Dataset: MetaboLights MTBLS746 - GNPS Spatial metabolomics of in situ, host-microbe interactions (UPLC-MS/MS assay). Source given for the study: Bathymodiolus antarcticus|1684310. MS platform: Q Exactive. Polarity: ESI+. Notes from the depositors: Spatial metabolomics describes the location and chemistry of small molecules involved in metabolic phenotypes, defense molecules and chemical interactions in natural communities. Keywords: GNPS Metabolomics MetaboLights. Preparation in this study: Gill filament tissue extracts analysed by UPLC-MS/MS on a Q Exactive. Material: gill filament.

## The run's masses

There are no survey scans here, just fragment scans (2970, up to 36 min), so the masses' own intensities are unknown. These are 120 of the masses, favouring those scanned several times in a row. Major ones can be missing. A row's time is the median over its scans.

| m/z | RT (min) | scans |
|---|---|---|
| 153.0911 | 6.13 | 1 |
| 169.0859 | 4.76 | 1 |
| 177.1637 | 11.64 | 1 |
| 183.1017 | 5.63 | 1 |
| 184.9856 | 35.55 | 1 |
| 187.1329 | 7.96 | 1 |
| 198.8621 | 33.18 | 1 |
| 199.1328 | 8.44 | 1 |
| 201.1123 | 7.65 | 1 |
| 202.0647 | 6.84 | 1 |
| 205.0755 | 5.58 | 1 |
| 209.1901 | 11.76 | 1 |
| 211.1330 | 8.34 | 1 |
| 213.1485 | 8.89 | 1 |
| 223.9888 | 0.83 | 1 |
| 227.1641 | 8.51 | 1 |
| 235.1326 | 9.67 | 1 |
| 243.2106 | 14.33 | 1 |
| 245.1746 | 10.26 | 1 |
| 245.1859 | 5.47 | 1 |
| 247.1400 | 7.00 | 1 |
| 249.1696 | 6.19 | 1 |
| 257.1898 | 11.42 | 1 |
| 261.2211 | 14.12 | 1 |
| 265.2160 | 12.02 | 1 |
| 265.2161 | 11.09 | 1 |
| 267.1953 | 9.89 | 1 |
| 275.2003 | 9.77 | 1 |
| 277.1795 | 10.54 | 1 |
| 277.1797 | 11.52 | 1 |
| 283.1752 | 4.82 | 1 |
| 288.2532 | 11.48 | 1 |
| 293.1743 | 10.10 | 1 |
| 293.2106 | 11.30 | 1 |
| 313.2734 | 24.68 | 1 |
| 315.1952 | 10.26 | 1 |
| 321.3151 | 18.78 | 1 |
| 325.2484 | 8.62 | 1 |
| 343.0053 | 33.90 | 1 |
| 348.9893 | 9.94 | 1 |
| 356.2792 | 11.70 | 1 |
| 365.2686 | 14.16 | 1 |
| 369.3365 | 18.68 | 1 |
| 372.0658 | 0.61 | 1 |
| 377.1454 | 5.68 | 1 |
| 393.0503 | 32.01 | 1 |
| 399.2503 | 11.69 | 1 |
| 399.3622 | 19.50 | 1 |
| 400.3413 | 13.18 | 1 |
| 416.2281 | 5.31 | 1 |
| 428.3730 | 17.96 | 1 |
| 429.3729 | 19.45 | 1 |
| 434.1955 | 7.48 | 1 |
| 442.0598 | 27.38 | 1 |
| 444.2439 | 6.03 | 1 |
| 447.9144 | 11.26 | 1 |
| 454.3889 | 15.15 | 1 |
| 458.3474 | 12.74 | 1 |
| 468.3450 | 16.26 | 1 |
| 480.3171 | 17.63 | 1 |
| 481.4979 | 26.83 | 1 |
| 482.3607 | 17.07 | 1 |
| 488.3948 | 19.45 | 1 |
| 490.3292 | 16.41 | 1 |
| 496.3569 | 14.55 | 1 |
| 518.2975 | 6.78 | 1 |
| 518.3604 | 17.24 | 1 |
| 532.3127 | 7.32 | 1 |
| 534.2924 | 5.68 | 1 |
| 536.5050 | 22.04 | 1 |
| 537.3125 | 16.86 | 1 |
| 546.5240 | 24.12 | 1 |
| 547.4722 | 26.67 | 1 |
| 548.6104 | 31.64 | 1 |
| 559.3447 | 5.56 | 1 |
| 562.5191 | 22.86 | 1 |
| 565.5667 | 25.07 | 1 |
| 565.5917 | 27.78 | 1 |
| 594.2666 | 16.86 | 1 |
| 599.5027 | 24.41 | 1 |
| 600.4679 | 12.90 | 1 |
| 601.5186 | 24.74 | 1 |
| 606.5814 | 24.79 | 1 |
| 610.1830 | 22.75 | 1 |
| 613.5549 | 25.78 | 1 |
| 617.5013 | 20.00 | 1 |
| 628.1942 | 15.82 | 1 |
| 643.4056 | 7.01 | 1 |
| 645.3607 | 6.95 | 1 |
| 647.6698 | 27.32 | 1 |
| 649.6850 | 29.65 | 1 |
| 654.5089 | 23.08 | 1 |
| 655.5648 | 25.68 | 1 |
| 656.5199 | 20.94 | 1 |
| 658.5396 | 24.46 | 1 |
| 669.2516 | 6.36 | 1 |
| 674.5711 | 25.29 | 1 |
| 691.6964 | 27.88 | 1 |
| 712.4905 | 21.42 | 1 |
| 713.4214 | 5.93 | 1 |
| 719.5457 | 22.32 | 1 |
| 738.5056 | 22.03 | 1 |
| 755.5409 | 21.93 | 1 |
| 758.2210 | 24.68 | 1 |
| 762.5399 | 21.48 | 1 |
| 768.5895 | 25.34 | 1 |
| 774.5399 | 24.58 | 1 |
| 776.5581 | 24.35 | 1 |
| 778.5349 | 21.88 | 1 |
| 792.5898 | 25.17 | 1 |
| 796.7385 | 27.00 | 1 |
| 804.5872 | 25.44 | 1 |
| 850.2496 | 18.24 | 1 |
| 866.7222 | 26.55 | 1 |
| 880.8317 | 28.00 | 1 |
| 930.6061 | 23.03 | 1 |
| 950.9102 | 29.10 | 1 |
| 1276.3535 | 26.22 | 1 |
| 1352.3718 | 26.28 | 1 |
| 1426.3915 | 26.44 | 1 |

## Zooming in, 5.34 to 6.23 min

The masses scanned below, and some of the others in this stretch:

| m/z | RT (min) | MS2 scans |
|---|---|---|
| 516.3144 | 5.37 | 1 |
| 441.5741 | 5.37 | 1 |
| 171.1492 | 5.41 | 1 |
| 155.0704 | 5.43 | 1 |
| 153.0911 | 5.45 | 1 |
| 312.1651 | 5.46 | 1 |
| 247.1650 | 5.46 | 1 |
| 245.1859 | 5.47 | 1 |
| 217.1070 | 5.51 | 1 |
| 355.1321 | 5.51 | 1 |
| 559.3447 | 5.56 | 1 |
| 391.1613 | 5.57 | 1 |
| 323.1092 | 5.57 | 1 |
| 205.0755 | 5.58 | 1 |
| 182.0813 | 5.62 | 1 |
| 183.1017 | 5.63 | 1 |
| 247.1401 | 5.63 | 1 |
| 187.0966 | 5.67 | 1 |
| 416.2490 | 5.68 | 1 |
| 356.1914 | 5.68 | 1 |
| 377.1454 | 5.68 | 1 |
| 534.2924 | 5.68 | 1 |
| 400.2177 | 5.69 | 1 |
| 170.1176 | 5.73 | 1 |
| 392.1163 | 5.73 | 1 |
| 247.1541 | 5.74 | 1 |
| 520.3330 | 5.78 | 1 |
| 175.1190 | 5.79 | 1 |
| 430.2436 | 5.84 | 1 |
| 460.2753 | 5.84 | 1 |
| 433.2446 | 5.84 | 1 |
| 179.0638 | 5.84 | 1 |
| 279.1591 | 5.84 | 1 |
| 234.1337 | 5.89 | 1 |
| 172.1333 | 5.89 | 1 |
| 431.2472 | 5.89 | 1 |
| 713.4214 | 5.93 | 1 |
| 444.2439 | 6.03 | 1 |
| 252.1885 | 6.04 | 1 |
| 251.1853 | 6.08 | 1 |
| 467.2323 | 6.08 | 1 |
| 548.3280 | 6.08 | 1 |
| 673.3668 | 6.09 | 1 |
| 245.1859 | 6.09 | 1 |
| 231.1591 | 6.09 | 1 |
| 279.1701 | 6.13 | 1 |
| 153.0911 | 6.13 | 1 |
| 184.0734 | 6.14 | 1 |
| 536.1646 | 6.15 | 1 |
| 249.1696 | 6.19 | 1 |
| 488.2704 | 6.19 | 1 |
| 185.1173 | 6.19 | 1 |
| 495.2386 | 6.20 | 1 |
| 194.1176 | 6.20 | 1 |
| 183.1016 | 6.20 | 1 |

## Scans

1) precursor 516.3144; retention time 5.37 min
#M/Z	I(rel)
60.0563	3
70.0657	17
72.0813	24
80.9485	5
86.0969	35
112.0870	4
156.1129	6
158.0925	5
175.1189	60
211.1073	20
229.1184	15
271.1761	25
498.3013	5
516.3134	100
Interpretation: By mass alone: 158.0925 C6H12N3O2+, 112.0870 C5H10N3+, 86.0969 C5H12N+, 72.0813 C4H10N+, 70.0657 C4H8N+. Commonly read as 86.0969 (leucine or isoleucine immonium), 70.0657 (proline immonium), though other structures fit.

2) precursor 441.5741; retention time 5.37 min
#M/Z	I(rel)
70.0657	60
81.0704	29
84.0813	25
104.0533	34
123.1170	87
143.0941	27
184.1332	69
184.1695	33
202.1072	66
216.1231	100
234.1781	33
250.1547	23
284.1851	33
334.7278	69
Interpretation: By mass alone: 123.1170 C9H15+, 84.0813 C5H10N+, 81.0704 C6H9+, 70.0657 C4H8N+. Commonly read as 84.0813 (lysine or pipecolate immonium), 70.0657 (proline immonium), though other structures fit.

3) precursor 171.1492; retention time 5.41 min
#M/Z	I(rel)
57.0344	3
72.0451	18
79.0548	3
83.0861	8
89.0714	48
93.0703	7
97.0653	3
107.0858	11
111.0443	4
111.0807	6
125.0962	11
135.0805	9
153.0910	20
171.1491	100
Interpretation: Ion C9H19N2O+, likely [M+H]+ of C9H18N2O; structure open. This scan alone may not settle the call.
Peak assignments: m/z 57.0344 C3H5O+ | m/z 72.0451 C3H6NO+ loss of C6H13N | m/z 79.0548 C6H7+ | m/z 83.0861 C6H11+ loss of C3H8N2O | m/z 89.0714 C3H9N2O+ loss of C6H10 | m/z 93.0703 C7H9+ | m/z 97.0653 C6H9O+ loss of C3H10N2 | m/z 107.0858 C8H11+ | m/z 111.0807 C7H11O+ loss of C2H8N2 | m/z 125.0962 C8H13O+ loss of CH6N2 | m/z 171.1491 precursor
Chance of each structure for C9H18N2O [M+H]+: 3-Cyclohexyl-1,1-dimethylurea, CN(C)C(=O)NC1CCCCC1, p=0.20 | other, p=0.80

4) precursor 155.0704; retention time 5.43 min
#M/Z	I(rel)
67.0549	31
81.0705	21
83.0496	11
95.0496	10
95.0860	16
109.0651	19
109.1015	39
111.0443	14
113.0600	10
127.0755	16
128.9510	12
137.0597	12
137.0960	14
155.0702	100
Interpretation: Ion C8H11O3+, likely [M+H]+ of C8H10O3; structure open.
Peak assignments: m/z 67.0549 C5H7+ loss of C3H4O3 | m/z 81.0705 C6H9+ loss of C2H2O3 | m/z 83.0496 C5H7O+ loss of C3H4O2 | m/z 95.0496 C6H7O+ loss of C2H4O2 | m/z 109.0651 C7H9O+ loss of CH2O2 | m/z 111.0443 C6H7O2+ loss of C2H4O | m/z 113.0600 C6H9O2+ loss of C2H2O | m/z 127.0755 C7H11O2+ loss of CO | m/z 137.0597 C8H9O2+ loss of H2O | m/z 155.0702 precursor

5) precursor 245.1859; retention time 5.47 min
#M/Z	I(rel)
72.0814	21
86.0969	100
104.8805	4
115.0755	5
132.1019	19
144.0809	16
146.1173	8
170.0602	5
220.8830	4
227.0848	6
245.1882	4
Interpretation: Ion C12H25N2O3+, likely [M+H]+ of C12H24N2O3; structure open. Class: Carboxylic acids and derivatives.
Peak assignments: m/z 72.0814 C4H10N+ | m/z 86.0969 C5H12N+ | m/z 115.0755 C6H11O2+ | m/z 132.1019 C6H14NO2+ | m/z 146.1173 C7H16NO2+ loss of C5H9NO | m/z 245.1882 precursor

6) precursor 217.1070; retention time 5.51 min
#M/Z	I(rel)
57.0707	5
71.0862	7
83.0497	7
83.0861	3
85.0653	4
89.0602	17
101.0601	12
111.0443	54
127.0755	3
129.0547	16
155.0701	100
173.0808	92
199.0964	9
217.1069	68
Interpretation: [M+H]+ of C10H16O5; a weak lead is Lactone G (AA-DEG), O=C1CCCCC(=O)OCCOCCO1 or something close to it.
Peak assignments: m/z 57.0707 C4H9+ | m/z 71.0862 C5H11+ | m/z 83.0497 C5H7O+ | m/z 89.0602 C4H9O2+ | m/z 101.0601 C5H9O2+ | m/z 111.0443 C6H7O2+ | m/z 129.0547 C6H9O3+ loss of C4H8O2 | m/z 155.0701 C8H11O3+ loss of C2H6O2 | m/z 173.0808 C8H13O4+ loss of C2H4O | m/z 199.0964 C10H15O4+ loss of H2O | m/z 217.1069 precursor
Chance of each structure for C10H16O5 [M+H]+: Lactone G (AA-DEG), O=C1CCCCC(=O)OCCOCCO1, p=0.31 | other, p=0.69

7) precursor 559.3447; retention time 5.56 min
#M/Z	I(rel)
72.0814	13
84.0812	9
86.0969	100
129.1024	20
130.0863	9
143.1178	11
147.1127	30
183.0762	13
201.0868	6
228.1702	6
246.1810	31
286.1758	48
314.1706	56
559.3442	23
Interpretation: Ion formula probably C25H47N6O8+. The call may need more than this one scan.
Peak assignments: m/z 72.0814 C4H10N+ | m/z 84.0812 C5H10N+ | m/z 86.0969 C5H12N+ | m/z 129.1024 C6H13N2O+ | m/z 130.0863 C6H12NO2+ | m/z 143.1178 C7H15N2O+ | m/z 147.1127 C6H15N2O2+ | m/z 183.0762 C8H11N2O3+ | m/z 201.0868 C8H13N2O4+ | m/z 246.1810 C11H24N3O3+ | m/z 286.1758 C11H22N6O3+• | m/z 314.1706 C12H22N6O4+• | m/z 559.3442 precursor

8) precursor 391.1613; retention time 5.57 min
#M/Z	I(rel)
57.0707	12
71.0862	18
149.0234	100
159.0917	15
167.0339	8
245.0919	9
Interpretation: By mass alone: 159.0917 C10H11N2+, 149.0234 C8H5O3+, 71.0862 C5H11+. Commonly read as 159.0917 (tryptophan immonium), 149.0234 (phthalate), though other structures fit. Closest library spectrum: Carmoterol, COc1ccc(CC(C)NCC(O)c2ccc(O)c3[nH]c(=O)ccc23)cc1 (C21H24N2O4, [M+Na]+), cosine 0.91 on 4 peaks; too weak to name it.

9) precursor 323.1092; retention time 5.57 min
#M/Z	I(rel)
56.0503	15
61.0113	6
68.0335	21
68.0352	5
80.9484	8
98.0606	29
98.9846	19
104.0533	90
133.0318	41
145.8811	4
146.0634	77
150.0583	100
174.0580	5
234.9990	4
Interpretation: [M+H]+ of C12H22N2O4S2; probably CSCCC(NC(=O)C(CCSC)NC(C)=O)C(=O)O or a near isomer.
Peak assignments: m/z 56.0503 C3H6N+ | m/z 61.0113 C2H5S+ | m/z 98.0606 C5H8NO+ | m/z 104.0533 C4H10NS+ | m/z 133.0318 C5H9O2S+ | m/z 146.0634 C6H12NOS+ | m/z 150.0583 C5H12NO2S+ | m/z 174.0580 C7H12NO2S+

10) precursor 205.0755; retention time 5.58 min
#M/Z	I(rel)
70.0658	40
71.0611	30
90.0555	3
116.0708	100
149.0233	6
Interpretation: By mass alone: 116.0708 C5H10NO2+, 71.0611 C3H7N2+.

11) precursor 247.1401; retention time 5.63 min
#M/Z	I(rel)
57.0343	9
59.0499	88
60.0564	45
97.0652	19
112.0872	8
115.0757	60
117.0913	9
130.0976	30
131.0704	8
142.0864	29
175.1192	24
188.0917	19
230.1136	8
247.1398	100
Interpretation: [M+H]+ of C9H18N4O4; a weak lead is Octopine, CC(NC(CCCNC(=N)N)C(=O)O)C(=O)O or something close to it. Class: Carboxylic acids and derivatives.
Peak assignments: m/z 57.0343 C3H5O+ | m/z 59.0499 C3H7O+ | m/z 97.0652 C6H9O+ | m/z 112.0872 C5H10N3+ | m/z 115.0757 C6H11O2+ | m/z 117.0913 C6H13O2+ | m/z 130.0976 C5H12N3O+ | m/z 131.0704 C6H11O3+ | m/z 142.0864 C7H12NO2+ | m/z 175.1192 C6H15N4O2+ loss of C3H4O2 | m/z 188.0917 C8H14NO4+ loss of CH5N3 | m/z 230.1136 C9H16N3O4+ loss of NH3 | m/z 247.1398 precursor
Chance of each structure for C9H18N4O4 [M+H]+: Octopine, CC(NC(CCCNC(=N)N)C(=O)O)C(=O)O, p=0.27 | other, p=0.73

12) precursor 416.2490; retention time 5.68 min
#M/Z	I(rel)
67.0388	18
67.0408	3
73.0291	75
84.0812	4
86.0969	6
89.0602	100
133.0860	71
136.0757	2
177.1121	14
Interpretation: Ion C17H38NO10+, likely [M+NH4]+ of C17H34O10; structure open. Class: Carboxylic acids and derivatives.
Peak assignments: m/z 73.0291 C3H5O2+ | m/z 89.0602 C4H9O2+ | m/z 133.0860 C6H13O3+ | m/z 177.1121 C8H17O4+
Chance of each structure for C17H34O10 [M+NH4]+: O=COCCOCCOCCOCCOCCOCCOCCOCCO (in silico), p=0.21 | other, p=0.79

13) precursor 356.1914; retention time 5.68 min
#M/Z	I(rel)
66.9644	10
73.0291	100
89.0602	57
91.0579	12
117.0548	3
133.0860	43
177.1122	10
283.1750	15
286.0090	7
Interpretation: Ion C14H30NO9+, likely [M+NH4]+ of C14H26O9; structure open.
Peak assignments: m/z 73.0291 C3H5O2+ | m/z 89.0602 C4H9O2+ | m/z 133.0860 C6H13O3+ | m/z 177.1122 C8H17O4+ | m/z 283.1750 C12H27O7+ loss of C2H3NO2
Chance of each structure for C14H26O9 [M+NH4]+: O=C(O)CCOCCOCCOCCOCCOCCC(=O)O, p=0.34 | O=COCCOCCOCCOCCOCCOCCOC=O (in silico), p=0.06 | other, p=0.60

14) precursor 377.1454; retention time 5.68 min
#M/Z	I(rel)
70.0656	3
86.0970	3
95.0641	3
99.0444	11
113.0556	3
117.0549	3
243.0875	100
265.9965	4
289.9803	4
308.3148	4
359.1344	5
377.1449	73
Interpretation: [M+H]+ of C17H20N4O6, probably Riboflavin, Cc1cc2nc3c(=O)[nH]c(=O)nc-3n(CC(O)C(O)C(O)CO)c2cc1C. Class: Pteridines and derivatives.
Peak assignments: m/z 99.0444 C5H7O2+ | m/z 377.1449 precursor
Chance of each structure for C17H20N4O6 [M+H]+: Riboflavin, Cc1cc2nc3c(=O)[nH]c(=O)nc-3n(CC(O)C(O)C(O)CO)c2cc1C, p=0.87 | other, p=0.13

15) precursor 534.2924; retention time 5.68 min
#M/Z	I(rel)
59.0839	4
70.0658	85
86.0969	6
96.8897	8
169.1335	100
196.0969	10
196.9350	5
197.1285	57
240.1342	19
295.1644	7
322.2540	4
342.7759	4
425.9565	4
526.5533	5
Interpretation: By mass alone: 86.0969 C5H12N+, 70.0658 C4H8N+. Commonly read as 70.0658 (proline immonium), though other structures fit.

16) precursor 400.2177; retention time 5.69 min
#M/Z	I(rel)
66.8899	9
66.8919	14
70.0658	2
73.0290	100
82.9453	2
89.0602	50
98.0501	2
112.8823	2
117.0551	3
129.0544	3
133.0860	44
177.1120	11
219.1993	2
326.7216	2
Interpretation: Ion formula probably C16H34NO10+.
Peak assignments: m/z 73.0290 C3H5O2+ | m/z 89.0602 C4H9O2+ | m/z 133.0860 C6H13O3+ | m/z 177.1120 C8H17O4+
Chance of each structure for C16H30O10 [M+NH4]+: O=C(O)CCOCCOCCOCCOCCOCCOCCC(=O)O, p=0.38 | O=COCCOCCOCCOCCOCCOCCOCCOC=O (in silico), p=0.03 | other, p=0.59

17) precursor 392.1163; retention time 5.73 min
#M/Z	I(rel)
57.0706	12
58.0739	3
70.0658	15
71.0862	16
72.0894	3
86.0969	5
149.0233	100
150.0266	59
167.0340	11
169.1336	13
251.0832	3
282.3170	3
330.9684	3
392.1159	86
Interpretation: By mass alone: 169.1336 C9H17N2O+, 149.0233 C8H5O3+, 71.0862 C5H11+, 70.0658 C4H8N+. Commonly read as 149.0233 (phthalate), 70.0658 (proline immonium), though other structures fit.

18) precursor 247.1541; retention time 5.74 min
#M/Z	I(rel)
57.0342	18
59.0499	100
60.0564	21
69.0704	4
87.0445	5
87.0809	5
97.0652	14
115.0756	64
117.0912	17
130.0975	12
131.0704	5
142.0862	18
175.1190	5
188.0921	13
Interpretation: Ion C12H23O5+, likely [M+H]+ of C12H22O5; structure open.
Peak assignments: m/z 57.0342 C3H5O+ | m/z 59.0499 C3H7O+ | m/z 69.0704 C5H9+ | m/z 87.0445 C4H7O2+ | m/z 87.0809 C5H11O+ | m/z 97.0652 C6H9O+ | m/z 115.0756 C6H11O2+ | m/z 117.0912 C6H13O2+ | m/z 131.0704 C6H11O3+

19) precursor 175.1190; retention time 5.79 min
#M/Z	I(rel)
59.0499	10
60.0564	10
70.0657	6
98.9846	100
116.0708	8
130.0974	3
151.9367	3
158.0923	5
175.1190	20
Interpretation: Ion formula C6H15N4O2+; adduct and structure open. Some main peaks are unassigned, so the spectrum may be mixed.

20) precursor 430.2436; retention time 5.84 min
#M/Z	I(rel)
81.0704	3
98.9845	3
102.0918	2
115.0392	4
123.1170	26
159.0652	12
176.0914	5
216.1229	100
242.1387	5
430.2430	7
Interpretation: [M+H]+ of C21H35NO8, probably COC(=O)CCC(=O)OCCN1C(C)(C)CC(OC(=O)CCC(=O)OC)CC1(C)C. Class: Carboxylic acids and derivatives.
Peak assignments: m/z 115.0392 C5H7O3+ | m/z 123.1170 C9H15+ | m/z 159.0652 C7H11O4+ | m/z 176.0914 C7H14NO4+ | m/z 216.1229 C10H18NO4+ | m/z 242.1387 C12H20NO4+ | m/z 430.2430 precursor
Chance of each structure for C21H35NO8 [M+H]+: COC(=O)CCC(=O)OCCN1C(C)(C)CC(OC(=O)CCC(=O)OC)CC1(C)C, p=0.77 | other, p=0.23

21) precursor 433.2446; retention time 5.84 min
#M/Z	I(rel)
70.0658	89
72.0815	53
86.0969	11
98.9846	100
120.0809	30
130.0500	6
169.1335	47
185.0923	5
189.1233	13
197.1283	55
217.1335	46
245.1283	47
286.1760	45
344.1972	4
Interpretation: Ion C22H33N4O5+, likely [M+H]+ of C22H32N4O5; structure open. Class: Polypeptides.
Peak assignments: m/z 70.0658 C4H8N+ | m/z 72.0815 C4H10N+ | m/z 86.0969 C5H12N+ | m/z 120.0809 C8H10N+ | m/z 130.0500 C5H8NO3+ | m/z 169.1335 C9H17N2O+ | m/z 185.0923 C8H13N2O3+ | m/z 189.1233 C8H17N2O3+ | m/z 197.1283 C10H17N2O2+ | m/z 217.1335 C13H17N2O+ | m/z 245.1283 C14H17N2O2+ | m/z 286.1760 C13H24N3O4+ | m/z 344.1972 C19H26N3O3+ loss of C3H7NO2
Chance of each structure for C22H32N4O5 [M+H]+: CC(NC(=O)C(NC(=O)C1CCCN1C(=O)C(N)Cc1ccccc1)C(C)C)C(=O)O (in silico), p=0.22 | other, p=0.78

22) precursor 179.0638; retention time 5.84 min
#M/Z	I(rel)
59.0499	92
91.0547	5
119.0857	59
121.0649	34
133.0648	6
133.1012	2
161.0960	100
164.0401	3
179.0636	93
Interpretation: By mass alone: 119.0857 C9H11+.

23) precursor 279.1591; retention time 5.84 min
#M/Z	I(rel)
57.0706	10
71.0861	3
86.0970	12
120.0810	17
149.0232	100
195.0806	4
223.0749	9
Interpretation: By mass alone: 149.0232 C8H5O3+, 120.0810 C8H10N+, 86.0970 C5H12N+. Commonly read as 149.0232 (phthalate), 120.0810 (phenylalanine immonium), though other structures fit.

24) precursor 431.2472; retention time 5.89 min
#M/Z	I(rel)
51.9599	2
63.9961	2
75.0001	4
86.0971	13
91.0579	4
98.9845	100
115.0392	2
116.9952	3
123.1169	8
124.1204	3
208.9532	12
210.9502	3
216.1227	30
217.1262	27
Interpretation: Ion formula C21H36NO8+; adduct and structure open. What was isolated is the M+1 isotope of that ion.

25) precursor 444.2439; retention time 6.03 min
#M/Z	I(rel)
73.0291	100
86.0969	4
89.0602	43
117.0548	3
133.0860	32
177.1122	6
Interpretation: Ion C18H38NO11+, likely [M+NH4]+ of C18H34O11; structure open. Class: Carboxylic acids and derivatives.
Peak assignments: m/z 73.0291 C3H5O2+ | m/z 89.0602 C4H9O2+ | m/z 133.0860 C6H13O3+ | m/z 177.1122 C8H17O4+
Chance of each structure for C18H34O11 [M+NH4]+: O=C(O)CCOCCOCCOCCOCCOCCOCCOCCC(=O)O, p=0.15 | O=COCCOCCOCCOCCOCCOCCOCCOCCOC=O (in silico), p=0.14 | other, p=0.71

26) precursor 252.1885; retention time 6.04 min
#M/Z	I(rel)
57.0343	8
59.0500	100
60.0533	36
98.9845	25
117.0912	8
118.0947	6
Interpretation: Ion C12H27O5+, likely [M+H]+ of C12H26O5; structure open. What was isolated is the M+1 isotope of that ion.

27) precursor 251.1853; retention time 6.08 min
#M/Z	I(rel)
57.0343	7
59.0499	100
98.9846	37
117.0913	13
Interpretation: Tentatively Tetrapropylene glycol, CC(O)COC(C)COC(C)COC(C)CO (C12H26O5, [M+H]+). Class: Organooxygen compounds.
Peak assignments: m/z 57.0343 C3H5O+ | m/z 59.0499 C3H7O+ | m/z 117.0913 C6H13O2+
Chance of each structure for C12H26O5 [M+H]+: Tetrapropylene glycol, CC(O)COC(C)COC(C)COC(C)CO, p=0.53 | CC(O)COCC(C)OC(C)COCC(C)O, p=0.07 | 1-[2-[2-(2-hydroxypropoxy)propoxy]propoxy]propan-2-ol, CC(O)COCC(C)OCC(C)OCC(C)O, p=0.06 | 3-[3-[3-(3-hydroxypropoxy)propoxy]propoxy]propan-1-ol, OCCCOCCCOCCCOCCCO, p=0.04 | other, p=0.30

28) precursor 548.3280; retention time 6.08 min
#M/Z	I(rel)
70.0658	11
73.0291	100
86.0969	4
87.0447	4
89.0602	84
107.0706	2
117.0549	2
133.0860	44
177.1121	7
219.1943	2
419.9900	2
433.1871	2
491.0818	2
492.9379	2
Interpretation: Ion C23H50NO13+, likely [M+NH4]+ of C23H46O13; structure open. Class: Carboxylic acids and derivatives.
Peak assignments: m/z 73.0291 C3H5O2+ | m/z 89.0602 C4H9O2+ | m/z 133.0860 C6H13O3+ | m/z 177.1121 C8H17O4+
Chance of each structure for C23H46O13 [M+NH4]+: O=COCCOCCOCCOCCOCCOCCOCCOCCOCCOCCOCCO (in silico), p=0.20 | other, p=0.80

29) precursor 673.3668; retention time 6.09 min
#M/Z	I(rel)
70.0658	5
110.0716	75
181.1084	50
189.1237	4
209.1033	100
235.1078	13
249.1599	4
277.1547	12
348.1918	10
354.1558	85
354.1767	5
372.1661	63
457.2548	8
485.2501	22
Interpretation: Ion C32H49N8O8+, likely [M+H]+ of C32H48N8O8; structure open. Class: Polypeptides.
Peak assignments: m/z 70.0658 C4H8N+ | m/z 110.0716 C5H8N3+ | m/z 189.1237 C8H17N2O3+ | m/z 235.1078 C12H15N2O3+ | m/z 249.1599 C14H21N2O2+ | m/z 277.1547 C15H21N2O3+ | m/z 354.1558 C17H24NO7+ | m/z 372.1661 C17H26NO8+ | m/z 457.2548 C22H37N2O8+ | m/z 485.2501 C21H35N5O8+•

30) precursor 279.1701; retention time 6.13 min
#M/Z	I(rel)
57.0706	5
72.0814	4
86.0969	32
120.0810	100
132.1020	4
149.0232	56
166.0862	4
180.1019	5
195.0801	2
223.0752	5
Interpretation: Ion C15H23N2O3+, likely [M+H]+ of C15H22N2O3; structure open. Class: Carboxylic acids and derivatives.
Peak assignments: m/z 57.0706 C4H9+ | m/z 72.0814 C4H10N+ | m/z 86.0969 C5H12N+ | m/z 120.0810 C8H10N+ | m/z 132.1020 C6H14NO2+ | m/z 149.0232 C8H5O3+ | m/z 180.1019 C10H14NO2+ loss of C5H9NO
Chance of each structure for C15H22N2O3 [M+H]+: H-Leu-Phe-OH, CC(C)CC(N)C(=O)NC(Cc1ccccc1)C(=O)O, p=0.12 | H-Phe-Leu-OH, CC(C)CC(NC(=O)C(N)Cc1ccccc1)C(=O)O, p=0.06 | H-Ile-Phe, CCC(C)C(N)C(=O)NC(Cc1ccccc1)C(=O)O, p=0.05 | Phenylalanylisoleucine, CCC(C)C(NC(=O)C(N)Cc1ccccc1)C(=O)O, p=0.03 | other, p=0.74

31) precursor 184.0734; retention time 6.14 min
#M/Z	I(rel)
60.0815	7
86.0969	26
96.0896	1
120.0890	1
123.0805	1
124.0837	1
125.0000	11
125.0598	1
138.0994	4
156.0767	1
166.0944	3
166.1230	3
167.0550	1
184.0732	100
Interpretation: Ion formula probably C5H15NO4P+. The call may need more than this one scan.
Peak assignments: m/z 60.0815 C3H10N+ | m/z 86.0969 C5H12N+ loss of H3PO4 | m/z 125.0000 C2H6O4P+ loss of C3H9N | m/z 184.0732 precursor

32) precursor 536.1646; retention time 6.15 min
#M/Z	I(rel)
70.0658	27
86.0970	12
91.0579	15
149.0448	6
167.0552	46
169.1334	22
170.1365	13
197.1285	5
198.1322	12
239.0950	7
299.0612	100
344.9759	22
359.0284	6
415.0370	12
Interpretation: Reads as siloxane background ion.

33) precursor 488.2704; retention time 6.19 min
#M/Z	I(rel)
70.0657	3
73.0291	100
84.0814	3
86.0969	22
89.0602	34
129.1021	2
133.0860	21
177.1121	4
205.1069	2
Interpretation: Ion formula probably C20H42NO12+.
Peak assignments: m/z 73.0291 C3H5O2+ | m/z 89.0602 C4H9O2+ | m/z 133.0860 C6H13O3+

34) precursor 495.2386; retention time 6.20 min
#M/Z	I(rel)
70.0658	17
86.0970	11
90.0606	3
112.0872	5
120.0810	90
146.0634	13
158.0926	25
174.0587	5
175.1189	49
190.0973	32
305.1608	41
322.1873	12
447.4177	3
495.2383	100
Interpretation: Ion C22H35N6O5S+, likely [M+H]+ of C22H34N6O5S; structure open.
Peak assignments: m/z 70.0658 C4H8N+ | m/z 86.0970 C5H12N+ | m/z 112.0872 C5H10N3+ | m/z 120.0810 C8H10N+ | m/z 146.0634 C6H12NOS+ | m/z 158.0926 C6H12N3O2+ | m/z 174.0587 C7H12NO2S+ | m/z 175.1189 C6H15N4O2+ | m/z 190.0973 C10H12N3O+ | m/z 305.1608 C15H21N4O3+ | m/z 322.1873 C15H24N5O3+ | m/z 495.2383 precursor
Chance of each structure for C22H34N6O5S [M+H]+: CSCCC(NC(C)=O)C(=O)NC(Cc1ccccc1)C(=O)NC(CCCNC(=N)N)C(=O)O (in silico), p=0.12 | other, p=0.88

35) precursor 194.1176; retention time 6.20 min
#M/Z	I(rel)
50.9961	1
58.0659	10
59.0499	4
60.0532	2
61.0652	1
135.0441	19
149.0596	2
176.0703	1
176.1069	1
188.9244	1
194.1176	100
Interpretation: [M]+ of C11H16NO2; a weak lead is (4-carboxyphenyl)methyl-trimethylazanium, C[N+](C)(C)Cc1ccc(C(=O)O)cc1 or something close to it.
Peak assignments: m/z 58.0659 C3H8N+ | m/z 59.0499 C3H7O+ | m/z 135.0441 C8H7O2+ loss of C3H9N | m/z 149.0596 C9H9O2+ loss of C2H7N | m/z 194.1176 precursor
Chance of each structure for C11H16NO2 [M]+: (4-carboxyphenyl)methyl-trimethylazanium, C[N+](C)(C)Cc1ccc(C(=O)O)cc1, p=0.34 | (3-carboxyphenyl)methyl-trimethylazanium, C[N+](C)(C)Cc1cccc(C(=O)O)c1, p=0.06 | other, p=0.60

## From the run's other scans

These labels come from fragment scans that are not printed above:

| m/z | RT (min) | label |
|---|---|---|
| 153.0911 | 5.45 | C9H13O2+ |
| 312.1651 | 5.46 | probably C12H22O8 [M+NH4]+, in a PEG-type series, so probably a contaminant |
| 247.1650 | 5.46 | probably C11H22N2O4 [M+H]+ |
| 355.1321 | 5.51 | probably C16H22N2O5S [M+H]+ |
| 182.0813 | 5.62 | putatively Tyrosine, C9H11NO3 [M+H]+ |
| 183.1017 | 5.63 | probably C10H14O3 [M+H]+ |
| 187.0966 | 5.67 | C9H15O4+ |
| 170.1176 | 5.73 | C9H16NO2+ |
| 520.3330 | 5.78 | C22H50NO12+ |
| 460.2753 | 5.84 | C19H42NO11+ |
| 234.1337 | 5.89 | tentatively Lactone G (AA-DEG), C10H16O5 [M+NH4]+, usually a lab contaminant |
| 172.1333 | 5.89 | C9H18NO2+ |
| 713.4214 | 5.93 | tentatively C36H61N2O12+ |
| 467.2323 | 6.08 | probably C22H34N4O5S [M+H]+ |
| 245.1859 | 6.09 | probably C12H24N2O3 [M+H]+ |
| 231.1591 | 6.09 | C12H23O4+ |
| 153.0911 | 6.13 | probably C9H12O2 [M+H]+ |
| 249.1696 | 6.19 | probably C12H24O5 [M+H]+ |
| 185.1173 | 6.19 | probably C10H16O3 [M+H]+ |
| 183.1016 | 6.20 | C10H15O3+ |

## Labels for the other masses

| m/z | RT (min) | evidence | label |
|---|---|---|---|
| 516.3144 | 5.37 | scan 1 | unknown |
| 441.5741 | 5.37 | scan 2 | unknown |
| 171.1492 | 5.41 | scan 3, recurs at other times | probably C9H18N2O [M+H]+ (perhaps background, or a peak's tail) |
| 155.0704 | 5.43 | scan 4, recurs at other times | probably C8H10O3 [M+H]+ (perhaps background, or a peak's tail) |
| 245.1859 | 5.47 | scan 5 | probably C12H24N2O3 [M+H]+ |
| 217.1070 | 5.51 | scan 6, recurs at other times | tentatively Lactone G (AA-DEG) or an isomer, C10H16O5 [M+H]+, usually a lab contaminant (perhaps background, or a peak's tail) |
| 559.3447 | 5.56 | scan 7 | tentatively C25H47N6O8+ |
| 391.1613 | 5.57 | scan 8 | unknown |
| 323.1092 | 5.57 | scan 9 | likely CSCCC(NC(=O)C(CCSC)NC(C)=O)C(=O)O or an isomer, C12H22N2O4S2 [M+H]+ |
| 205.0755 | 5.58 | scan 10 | unknown |
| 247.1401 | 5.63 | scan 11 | tentatively Octopine or an isomer, C9H18N4O4 [M+H]+ |
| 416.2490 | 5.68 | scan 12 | probably C17H34O10 [M+NH4]+ |
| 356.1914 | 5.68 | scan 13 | probably C14H26O9 [M+NH4]+, in a PEG-type series, so probably a contaminant |
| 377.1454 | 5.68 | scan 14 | likely Riboflavin, C17H20N4O6 [M+H]+ |
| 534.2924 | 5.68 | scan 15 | unknown |
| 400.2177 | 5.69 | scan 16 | tentatively C16H34NO10+, in a PEG-type series, so probably a contaminant |
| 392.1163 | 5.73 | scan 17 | unknown |
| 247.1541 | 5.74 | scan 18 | probably C12H22O5 [M+H]+ |
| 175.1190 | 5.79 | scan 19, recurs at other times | probably C6H15N4O2+ (the spectrum may be mixed) (perhaps background, or a peak's tail) |
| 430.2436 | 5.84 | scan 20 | likely COC(=O)CCC(=O)OCCN1C(C)(C)CC(OC(=O)CCC(=O)OC)CC1(C)C, C21H35NO8 [M+H]+, usually a lab contaminant |
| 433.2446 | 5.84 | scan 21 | probably C22H32N4O5 [M+H]+ |
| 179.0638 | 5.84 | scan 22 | unknown |
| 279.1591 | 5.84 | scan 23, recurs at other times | unknown (perhaps background, or a peak's tail) |
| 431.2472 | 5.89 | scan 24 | perhaps an isotope peak of C21H36NO8+ |
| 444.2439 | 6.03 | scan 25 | probably C18H34O11 [M+NH4]+, in a PEG-type series, so probably a contaminant |
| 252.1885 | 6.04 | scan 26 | perhaps an isotope peak of C12H27O5+ |
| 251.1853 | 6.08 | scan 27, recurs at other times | tentatively Tetrapropylene glycol, C12H26O5 [M+H]+, usually a lab contaminant (perhaps background, or a peak's tail) |
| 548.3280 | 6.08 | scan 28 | probably C23H46O13 [M+NH4]+ |
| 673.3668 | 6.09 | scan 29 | probably C32H48N8O8 [M+H]+ |
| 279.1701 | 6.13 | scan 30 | probably C15H22N2O3 [M+H]+ |
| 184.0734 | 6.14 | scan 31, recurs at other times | tentatively C5H15NO4P+ (perhaps background, or a peak's tail) |
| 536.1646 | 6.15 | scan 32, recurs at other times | probably a siloxane background ion (perhaps background, or a peak's tail) |
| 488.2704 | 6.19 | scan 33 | tentatively C20H42NO12+, in a PEG-type series, so probably a contaminant |
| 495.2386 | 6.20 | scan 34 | probably C22H34N6O5S [M+H]+ |
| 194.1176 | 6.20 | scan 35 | tentatively (4-carboxyphenyl)methyl-trimethylazanium or an isomer, C11H16NO2 [M]+, usually a lab contaminant |